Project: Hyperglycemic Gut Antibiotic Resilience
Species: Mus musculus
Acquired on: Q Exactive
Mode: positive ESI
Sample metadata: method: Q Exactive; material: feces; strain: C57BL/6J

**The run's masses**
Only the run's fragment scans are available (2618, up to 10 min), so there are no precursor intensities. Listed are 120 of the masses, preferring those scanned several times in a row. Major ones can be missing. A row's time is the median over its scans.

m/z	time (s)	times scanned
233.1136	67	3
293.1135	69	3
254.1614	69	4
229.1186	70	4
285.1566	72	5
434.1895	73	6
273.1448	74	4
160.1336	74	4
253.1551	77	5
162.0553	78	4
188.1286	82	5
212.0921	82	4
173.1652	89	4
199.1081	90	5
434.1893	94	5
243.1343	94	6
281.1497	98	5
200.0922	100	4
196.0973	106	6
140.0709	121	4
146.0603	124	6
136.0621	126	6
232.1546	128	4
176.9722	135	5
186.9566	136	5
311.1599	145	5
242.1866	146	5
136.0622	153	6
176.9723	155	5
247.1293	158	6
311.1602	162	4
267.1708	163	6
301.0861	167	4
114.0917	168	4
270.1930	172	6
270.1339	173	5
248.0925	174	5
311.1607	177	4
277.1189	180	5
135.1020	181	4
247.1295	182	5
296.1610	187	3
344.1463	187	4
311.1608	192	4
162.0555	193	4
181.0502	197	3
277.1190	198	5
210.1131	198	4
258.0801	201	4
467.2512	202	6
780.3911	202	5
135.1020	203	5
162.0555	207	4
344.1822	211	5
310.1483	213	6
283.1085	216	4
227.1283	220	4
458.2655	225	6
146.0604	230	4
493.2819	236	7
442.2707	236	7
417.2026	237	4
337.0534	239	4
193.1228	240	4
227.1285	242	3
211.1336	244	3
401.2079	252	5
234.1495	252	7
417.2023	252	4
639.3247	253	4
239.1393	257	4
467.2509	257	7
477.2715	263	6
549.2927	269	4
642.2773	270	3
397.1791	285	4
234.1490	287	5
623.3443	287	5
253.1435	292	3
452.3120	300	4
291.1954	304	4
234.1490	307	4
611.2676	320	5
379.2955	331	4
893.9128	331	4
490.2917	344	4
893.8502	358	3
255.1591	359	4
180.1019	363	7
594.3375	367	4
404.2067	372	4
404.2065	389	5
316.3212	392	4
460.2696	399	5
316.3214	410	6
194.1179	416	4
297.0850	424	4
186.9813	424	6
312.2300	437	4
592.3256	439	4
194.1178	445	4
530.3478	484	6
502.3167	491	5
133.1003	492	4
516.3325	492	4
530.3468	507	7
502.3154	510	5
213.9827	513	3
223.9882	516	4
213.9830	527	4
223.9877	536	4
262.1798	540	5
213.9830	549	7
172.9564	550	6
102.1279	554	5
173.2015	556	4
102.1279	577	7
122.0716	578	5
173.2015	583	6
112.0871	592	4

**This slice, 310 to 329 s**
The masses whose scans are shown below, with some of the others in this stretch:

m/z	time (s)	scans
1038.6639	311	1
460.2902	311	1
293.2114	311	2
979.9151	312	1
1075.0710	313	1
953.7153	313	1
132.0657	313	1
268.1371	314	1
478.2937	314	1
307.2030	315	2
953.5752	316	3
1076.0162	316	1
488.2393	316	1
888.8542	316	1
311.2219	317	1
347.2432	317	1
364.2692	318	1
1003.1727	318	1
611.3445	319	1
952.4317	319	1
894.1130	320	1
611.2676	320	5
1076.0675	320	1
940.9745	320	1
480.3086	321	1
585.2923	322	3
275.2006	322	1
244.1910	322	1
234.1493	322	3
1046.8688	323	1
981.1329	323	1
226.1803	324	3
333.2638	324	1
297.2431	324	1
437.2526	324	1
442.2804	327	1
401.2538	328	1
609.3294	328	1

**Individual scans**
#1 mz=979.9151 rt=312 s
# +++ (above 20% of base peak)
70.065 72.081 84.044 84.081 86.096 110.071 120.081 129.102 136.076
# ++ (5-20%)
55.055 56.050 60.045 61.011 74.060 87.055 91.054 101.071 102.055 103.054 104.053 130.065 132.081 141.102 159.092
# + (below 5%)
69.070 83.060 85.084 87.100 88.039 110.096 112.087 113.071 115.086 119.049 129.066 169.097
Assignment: Fragments with one fitting formula: 159.092 C10H11N2+, 141.102 C7H13N2O+, 136.076 C8H10NO+, 132.081 C9H10N+, 130.065 C9H8N+, 129.102 C6H13N2O+, 120.081 C8H10N+, 110.071 C5H8N3+, 103.054 C8H7+, 102.055 C4H8NO2+, 101.071 C4H9N2O+, 91.054 C7H7+, 87.055 C3H7N2O+, 86.096 C5H12N+, 84.081 C5H10N+, 84.044 C4H6NO+, 74.060 C3H8NO+, 72.081 C4H10N+, 70.065 C4H8N+, 60.045 C2H6NO+, 56.050 C3H6N+, 55.055 C4H7+. Formula: undetermined. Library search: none.

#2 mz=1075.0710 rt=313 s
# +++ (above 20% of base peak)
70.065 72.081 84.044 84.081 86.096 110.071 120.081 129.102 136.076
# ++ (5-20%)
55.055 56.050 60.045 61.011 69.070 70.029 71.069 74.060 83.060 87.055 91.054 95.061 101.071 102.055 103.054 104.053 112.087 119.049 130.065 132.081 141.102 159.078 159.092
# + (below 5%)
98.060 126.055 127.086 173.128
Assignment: Fragments with one fitting formula: 159.092 C10H11N2+, 141.102 C7H13N2O+, 136.076 C8H10NO+, 132.081 C9H10N+, 130.065 C9H8N+, 129.102 C6H13N2O+, 120.081 C8H10N+, 112.087 C5H10N3+, 110.071 C5H8N3+, 103.054 C8H7+, 102.055 C4H8NO2+, 101.071 C4H9N2O+, 95.061 C5H7N2+, 91.054 C7H7+, 87.055 C3H7N2O+, 86.096 C5H12N+, 84.081 C5H10N+, 84.044 C4H6NO+, 83.060 C4H7N2+, 74.060 C3H8NO+, 72.081 C4H10N+, 70.065 C4H8N+, 70.029 C3H4NO+, 69.070 C5H9+, 60.045 C2H6NO+, 56.050 C3H6N+, 55.055 C4H7+. Formula: undetermined. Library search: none.

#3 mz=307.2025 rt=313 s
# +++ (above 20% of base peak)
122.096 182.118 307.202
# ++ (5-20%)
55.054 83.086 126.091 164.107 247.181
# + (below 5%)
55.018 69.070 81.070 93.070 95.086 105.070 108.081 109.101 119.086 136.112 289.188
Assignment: Ion formula probably C17H27N2O3+. Confidence 0.51.
Peaks: 55.054 C4H7+ | 81.070 C6H9+ | 83.086 C6H11+ | 105.070 C8H9+ | 119.086 C9H11+ | 122.096 C8H12N+ | 126.091 C7H12NO+ | 164.107 C10H14NO+ | 182.118 C10H16NO2+ | 247.181 C15H23N2O+ loss of C2H4O2 | 307.202 C17H27N2O3+ precursor

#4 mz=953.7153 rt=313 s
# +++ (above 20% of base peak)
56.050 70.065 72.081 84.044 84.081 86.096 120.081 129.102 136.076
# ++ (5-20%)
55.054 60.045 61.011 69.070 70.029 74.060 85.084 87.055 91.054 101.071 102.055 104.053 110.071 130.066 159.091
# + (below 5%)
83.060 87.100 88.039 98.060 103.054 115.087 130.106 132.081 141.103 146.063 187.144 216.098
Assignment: Fragments with one fitting formula: 159.091 C10H11N2+, 136.076 C8H10NO+, 130.066 C9H8N+, 129.102 C6H13N2O+, 120.081 C8H10N+, 110.071 C5H8N3+, 102.055 C4H8NO2+, 101.071 C4H9N2O+, 91.054 C7H7+, 87.055 C3H7N2O+, 86.096 C5H12N+, 84.081 C5H10N+, 84.044 C4H6NO+, 74.060 C3H8NO+, 72.081 C4H10N+, 70.065 C4H8N+, 70.029 C3H4NO+, 69.070 C5H9+, 60.045 C2H6NO+, 56.050 C3H6N+, 55.054 C4H7+. Formula: undetermined. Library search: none.

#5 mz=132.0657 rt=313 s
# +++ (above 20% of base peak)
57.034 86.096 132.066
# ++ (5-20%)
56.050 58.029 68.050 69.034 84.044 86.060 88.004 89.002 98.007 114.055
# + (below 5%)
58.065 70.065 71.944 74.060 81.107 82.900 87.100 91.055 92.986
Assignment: Composition C5H10NO3+; not identified further.

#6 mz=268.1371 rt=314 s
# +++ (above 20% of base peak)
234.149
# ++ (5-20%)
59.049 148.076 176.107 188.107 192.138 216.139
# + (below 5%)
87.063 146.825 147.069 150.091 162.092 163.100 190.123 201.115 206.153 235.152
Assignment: C14H22NO2S+; most likely C14H21NO2S as [M+H]+. No structure assigned. Confidence 0.82.
Peaks: 59.049 C3H7O+ | 148.076 C9H10NO+ | 162.092 C10H12NO+ | 176.107 C11H14NO+ loss of C3H8OS | 188.107 C12H14NO+ | 192.138 C12H18NO+ loss of C2H4OS | 216.139 C14H18NO+ | 234.149 C14H20NO2+ loss of H2S

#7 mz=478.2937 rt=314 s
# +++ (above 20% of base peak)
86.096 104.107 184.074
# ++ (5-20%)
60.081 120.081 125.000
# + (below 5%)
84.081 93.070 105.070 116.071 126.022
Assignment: C23H45NO7P+; most likely C23H44NO7P as [M+H]+. No structure assigned. Confidence 0.85.
Peaks: 60.081 C3H10N+ | 86.096 C5H12N+ | 104.107 C5H14NO+ | 120.081 C8H10N+ | 125.000 C2H6O4P+ | 184.074 C5H15NO4P+

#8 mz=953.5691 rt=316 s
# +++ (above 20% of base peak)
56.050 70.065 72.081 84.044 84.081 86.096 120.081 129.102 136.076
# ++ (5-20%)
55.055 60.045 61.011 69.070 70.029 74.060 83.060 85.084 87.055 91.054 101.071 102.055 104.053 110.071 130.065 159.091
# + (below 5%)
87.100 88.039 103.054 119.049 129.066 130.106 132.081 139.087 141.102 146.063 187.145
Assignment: Fragments with one fitting formula: 159.091 C10H11N2+, 136.076 C8H10NO+, 130.065 C9H8N+, 129.102 C6H13N2O+, 120.081 C8H10N+, 110.071 C5H8N3+, 102.055 C4H8NO2+, 101.071 C4H9N2O+, 91.054 C7H7+, 87.055 C3H7N2O+, 86.096 C5H12N+, 84.081 C5H10N+, 84.044 C4H6NO+, 83.060 C4H7N2+, 74.060 C3H8NO+, 72.081 C4H10N+, 70.065 C4H8N+, 70.029 C3H4NO+, 69.070 C5H9+, 60.045 C2H6NO+, 56.050 C3H6N+, 55.055 C4H7+. Formula: undetermined. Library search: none.

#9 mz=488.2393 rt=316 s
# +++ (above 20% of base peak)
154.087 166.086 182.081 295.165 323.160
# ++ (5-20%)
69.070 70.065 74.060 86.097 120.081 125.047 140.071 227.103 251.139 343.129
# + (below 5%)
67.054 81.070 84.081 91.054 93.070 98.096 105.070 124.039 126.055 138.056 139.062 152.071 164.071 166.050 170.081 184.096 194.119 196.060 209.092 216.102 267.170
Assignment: Fragments with one fitting formula: 166.086 C9H12NO2+, 154.087 C8H12NO2+, 140.071 C7H10NO2+, 120.081 C8H10N+, 86.097 C5H12N+, 74.060 C3H8NO+, 70.065 C4H8N+, 69.070 C5H9+. Formula candidates: C25H34N3O7+ 0.41. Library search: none.

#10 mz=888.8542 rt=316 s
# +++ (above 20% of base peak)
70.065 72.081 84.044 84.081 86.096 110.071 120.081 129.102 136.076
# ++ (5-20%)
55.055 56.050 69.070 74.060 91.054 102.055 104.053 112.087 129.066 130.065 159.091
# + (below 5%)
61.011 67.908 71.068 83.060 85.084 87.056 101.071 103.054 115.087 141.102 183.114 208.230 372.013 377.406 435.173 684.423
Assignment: Fragments with one fitting formula: 159.091 C10H11N2+, 136.076 C8H10NO+, 130.065 C9H8N+, 129.102 C6H13N2O+, 129.066 C5H9N2O2+, 120.081 C8H10N+, 112.087 C5H10N3+, 110.071 C5H8N3+, 102.055 C4H8NO2+, 91.054 C7H7+, 86.096 C5H12N+, 84.081 C5H10N+, 84.044 C4H6NO+, 74.060 C3H8NO+, 72.081 C4H10N+, 70.065 C4H8N+, 69.070 C5H9+, 56.050 C3H6N+, 55.055 C4H7+. Formula: undetermined. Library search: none.

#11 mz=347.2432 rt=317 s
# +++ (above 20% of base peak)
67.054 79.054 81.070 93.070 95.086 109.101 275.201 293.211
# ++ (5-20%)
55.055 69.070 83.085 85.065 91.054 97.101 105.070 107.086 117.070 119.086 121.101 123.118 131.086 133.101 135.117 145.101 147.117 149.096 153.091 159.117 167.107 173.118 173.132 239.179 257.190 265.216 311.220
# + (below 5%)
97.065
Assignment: C18H35O6+; most likely C18H34O6 as [M+H]+. No structure assigned. Confidence 0.97.
Peaks: 55.055 C4H7+ | 67.054 C5H7+ | 69.070 C5H9+ | 79.054 C6H7+ | 81.070 C6H9+ | 83.085 C6H11+ | 85.065 C5H9O+ | 91.054 C7H7+ | 93.070 C7H9+ | 95.086 C7H11+ | 97.065 C6H9O+ | 97.101 C7H13+ | 105.070 C8H9+ | 107.086 C8H11+ | 109.101 C8H13+ | 117.070 C9H9+ | 119.086 C9H11+ | 121.101 C9H13+ | 123.118 C9H15+ | 131.086 C10H11+ | 133.101 C10H13+ | 135.117 C10H15+ | 145.101 C11H13+ | 147.117 C11H15+ | 149.096 C10H13O+ | 153.091 C9H13O2+ | 159.117 C12H15+ | 167.107 C10H15O2+ | 173.118 C9H17O3+ | 173.132 C13H17+ | 257.190 C18H25O+ | 265.216 C17H29O2+ | 275.201 C18H27O2+ | 293.211 C18H29O3+ loss of 3 H2O

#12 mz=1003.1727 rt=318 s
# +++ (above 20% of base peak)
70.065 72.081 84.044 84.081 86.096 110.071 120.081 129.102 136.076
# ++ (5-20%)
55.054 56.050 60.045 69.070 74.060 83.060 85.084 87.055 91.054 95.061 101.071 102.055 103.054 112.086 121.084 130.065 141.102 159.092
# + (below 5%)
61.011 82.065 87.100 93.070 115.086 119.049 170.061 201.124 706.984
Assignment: Fragments with one fitting formula: 159.092 C10H11N2+, 141.102 C7H13N2O+, 136.076 C8H10NO+, 130.065 C9H8N+, 129.102 C6H13N2O+, 120.081 C8H10N+, 112.086 C5H10N3+, 110.071 C5H8N3+, 103.054 C8H7+, 102.055 C4H8NO2+, 101.071 C4H9N2O+, 95.061 C5H7N2+, 91.054 C7H7+, 87.055 C3H7N2O+, 86.096 C5H12N+, 84.081 C5H10N+, 84.044 C4H6NO+, 83.060 C4H7N2+, 74.060 C3H8NO+, 72.081 C4H10N+, 70.065 C4H8N+, 69.070 C5H9+, 60.045 C2H6NO+, 56.050 C3H6N+, 55.054 C4H7+. Formula: undetermined. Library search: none.

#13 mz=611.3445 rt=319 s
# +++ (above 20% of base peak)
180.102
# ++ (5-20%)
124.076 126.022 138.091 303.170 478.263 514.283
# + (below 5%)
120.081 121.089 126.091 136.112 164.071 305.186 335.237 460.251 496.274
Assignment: Ion formula probably C33H47N4O7+. Another ion of the same compound would help confirm this. Confidence 0.61.
Peaks: 120.081 C8H10N+ | 124.076 C7H10NO+ | 138.091 C8H12NO+ | 180.102 C10H14NO2+ | 303.170 C17H23N2O3+ | 305.186 C17H25N2O3+ | 478.263 C32H34N2O2+•

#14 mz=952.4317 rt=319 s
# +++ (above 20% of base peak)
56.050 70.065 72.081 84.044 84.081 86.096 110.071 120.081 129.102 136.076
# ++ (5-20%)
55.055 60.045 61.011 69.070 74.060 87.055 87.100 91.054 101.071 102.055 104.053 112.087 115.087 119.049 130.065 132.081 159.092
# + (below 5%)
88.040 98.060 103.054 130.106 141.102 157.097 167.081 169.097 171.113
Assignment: Fragments with one fitting formula: 159.092 C10H11N2+, 136.076 C8H10NO+, 132.081 C9H10N+, 130.065 C9H8N+, 129.102 C6H13N2O+, 120.081 C8H10N+, 115.087 C5H11N2O+, 112.087 C5H10N3+, 110.071 C5H8N3+, 102.055 C4H8NO2+, 101.071 C4H9N2O+, 91.054 C7H7+, 87.055 C3H7N2O+, 86.096 C5H12N+, 84.081 C5H10N+, 84.044 C4H6NO+, 74.060 C3H8NO+, 72.081 C4H10N+, 70.065 C4H8N+, 69.070 C5H9+, 60.045 C2H6NO+, 56.050 C3H6N+, 55.055 C4H7+. Formula: undetermined. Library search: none.

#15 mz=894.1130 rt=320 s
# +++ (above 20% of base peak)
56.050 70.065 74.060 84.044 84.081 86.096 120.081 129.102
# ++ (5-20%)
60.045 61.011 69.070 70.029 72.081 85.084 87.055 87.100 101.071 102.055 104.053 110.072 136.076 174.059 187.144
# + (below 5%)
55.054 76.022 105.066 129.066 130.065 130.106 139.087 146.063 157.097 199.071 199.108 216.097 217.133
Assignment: Fragments with one fitting formula: 136.076 C8H10NO+, 129.102 C6H13N2O+, 120.081 C8H10N+, 110.072 C5H8N3+, 102.055 C4H8NO2+, 101.071 C4H9N2O+, 87.055 C3H7N2O+, 86.096 C5H12N+, 84.081 C5H10N+, 84.044 C4H6NO+, 74.060 C3H8NO+, 72.081 C4H10N+, 70.065 C4H8N+, 70.029 C3H4NO+, 69.070 C5H9+, 60.045 C2H6NO+, 56.050 C3H6N+. Formula: undetermined. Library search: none.

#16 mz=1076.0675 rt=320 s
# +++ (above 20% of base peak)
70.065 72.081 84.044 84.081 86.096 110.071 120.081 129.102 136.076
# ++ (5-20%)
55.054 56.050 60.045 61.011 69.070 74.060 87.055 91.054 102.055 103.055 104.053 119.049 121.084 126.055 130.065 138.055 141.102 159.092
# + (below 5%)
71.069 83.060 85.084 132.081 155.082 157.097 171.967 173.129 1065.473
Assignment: Fragments with one fitting formula: 159.092 C10H11N2+, 141.102 C7H13N2O+, 138.055 C7H8NO2+, 136.076 C8H10NO+, 130.065 C9H8N+, 129.102 C6H13N2O+, 126.055 C6H8NO2+, 120.081 C8H10N+, 110.071 C5H8N3+, 103.055 C8H7+, 102.055 C4H8NO2+, 91.054 C7H7+, 87.055 C3H7N2O+, 86.096 C5H12N+, 84.081 C5H10N+, 84.044 C4H6NO+, 74.060 C3H8NO+, 72.081 C4H10N+, 70.065 C4H8N+, 69.070 C5H9+, 60.045 C2H6NO+, 56.050 C3H6N+, 55.054 C4H7+. Formula: undetermined. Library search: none.

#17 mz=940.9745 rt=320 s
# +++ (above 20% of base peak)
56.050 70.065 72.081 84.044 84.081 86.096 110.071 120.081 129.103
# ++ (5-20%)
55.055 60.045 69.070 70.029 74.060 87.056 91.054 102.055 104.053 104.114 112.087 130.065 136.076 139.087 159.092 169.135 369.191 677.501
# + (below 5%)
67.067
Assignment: Fragments with one fitting formula: 159.092 C10H11N2+, 136.076 C8H10NO+, 130.065 C9H8N+, 129.103 C6H13N2O+, 120.081 C8H10N+, 112.087 C5H10N3+, 110.071 C5H8N3+, 102.055 C4H8NO2+, 91.054 C7H7+, 87.056 C3H7N2O+, 86.096 C5H12N+, 84.081 C5H10N+, 84.044 C4H6NO+, 74.060 C3H8NO+, 72.081 C4H10N+, 70.065 C4H8N+, 70.029 C3H4NO+, 69.070 C5H9+, 60.045 C2H6NO+, 56.050 C3H6N+, 55.055 C4H7+. Formula: undetermined. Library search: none.

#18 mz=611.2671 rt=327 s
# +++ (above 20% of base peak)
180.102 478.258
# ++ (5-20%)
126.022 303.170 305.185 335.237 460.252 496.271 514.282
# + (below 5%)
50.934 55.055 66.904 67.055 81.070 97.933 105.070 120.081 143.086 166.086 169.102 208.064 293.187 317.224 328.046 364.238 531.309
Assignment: Ion formula probably C26H47N2O10S2+. This scan alone may not settle the call. Confidence 0.71.
Peaks: 55.055 C4H7+ | 81.070 C6H9+ | 126.022 C2H8NO3S+ | 180.102 C10H14NO2+ | 208.064 C7H14NO4S+ | 303.170 C17H23N2O3+ | 305.185 C17H25N2O3+ | 514.282 C26H44NO7S+ loss of H3NO3S | 531.309 C26H47N2O7S+ loss of SO3

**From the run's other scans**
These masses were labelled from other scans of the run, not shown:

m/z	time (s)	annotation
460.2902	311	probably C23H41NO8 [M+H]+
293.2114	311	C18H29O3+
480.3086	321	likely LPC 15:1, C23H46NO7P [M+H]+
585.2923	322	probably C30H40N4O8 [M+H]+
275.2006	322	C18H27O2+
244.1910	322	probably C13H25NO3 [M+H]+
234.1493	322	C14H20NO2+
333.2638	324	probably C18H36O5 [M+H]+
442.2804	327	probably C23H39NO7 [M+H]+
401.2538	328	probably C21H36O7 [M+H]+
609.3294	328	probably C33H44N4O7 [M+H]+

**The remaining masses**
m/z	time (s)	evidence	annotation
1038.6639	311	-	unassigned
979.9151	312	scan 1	unassigned
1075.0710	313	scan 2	unassigned
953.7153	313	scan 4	unassigned
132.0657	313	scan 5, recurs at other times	probably C5H10NO3+ (perhaps background, or a peak's tail)
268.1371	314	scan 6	probably C14H21NO2S [M+H]+
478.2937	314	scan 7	probably C23H44NO7P [M+H]+
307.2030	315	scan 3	tentatively C17H27N2O3+
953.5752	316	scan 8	unassigned
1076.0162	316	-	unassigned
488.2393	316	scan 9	unassigned
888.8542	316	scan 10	unassigned
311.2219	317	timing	probably [M+H-2H2O]+ of the molecule that gives 347.2432 (C18H34O6)
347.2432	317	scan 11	probably C18H34O6 [M+H]+
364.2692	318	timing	probably [M+NH4]+ of the molecule that gives 347.2432 (C18H34O6)
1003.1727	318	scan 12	unassigned
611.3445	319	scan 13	tentatively C33H47N4O7+
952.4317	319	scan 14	unassigned
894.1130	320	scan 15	unassigned
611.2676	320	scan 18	tentatively C26H47N2O10S2+
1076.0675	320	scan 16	unassigned
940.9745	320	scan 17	unassigned
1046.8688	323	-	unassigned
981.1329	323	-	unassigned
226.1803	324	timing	probably [M+H-H2O]+ of the molecule that gives 244.1910 (C13H25NO3)
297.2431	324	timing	probably [M+H-2H2O]+ of the molecule that gives 333.2638 (C18H36O5)
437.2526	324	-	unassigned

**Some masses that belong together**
- At 317 s, 3 masses probably come from one molecule, C18H34O6: 347.2432 [M+H]+, 364.2692 [M+NH4]+ and 311.2219 [M+H-2H2O]+.
- At 322 s, 2 masses probably come from one molecule, C13H25NO3: 244.1910 [M+H]+ and 226.1803 [M+H-H2O]+.
- At 324 s, 2 masses probably come from one molecule, C18H36O5: 333.2638 [M+H]+ and 297.2431 [M+H-2H2O]+.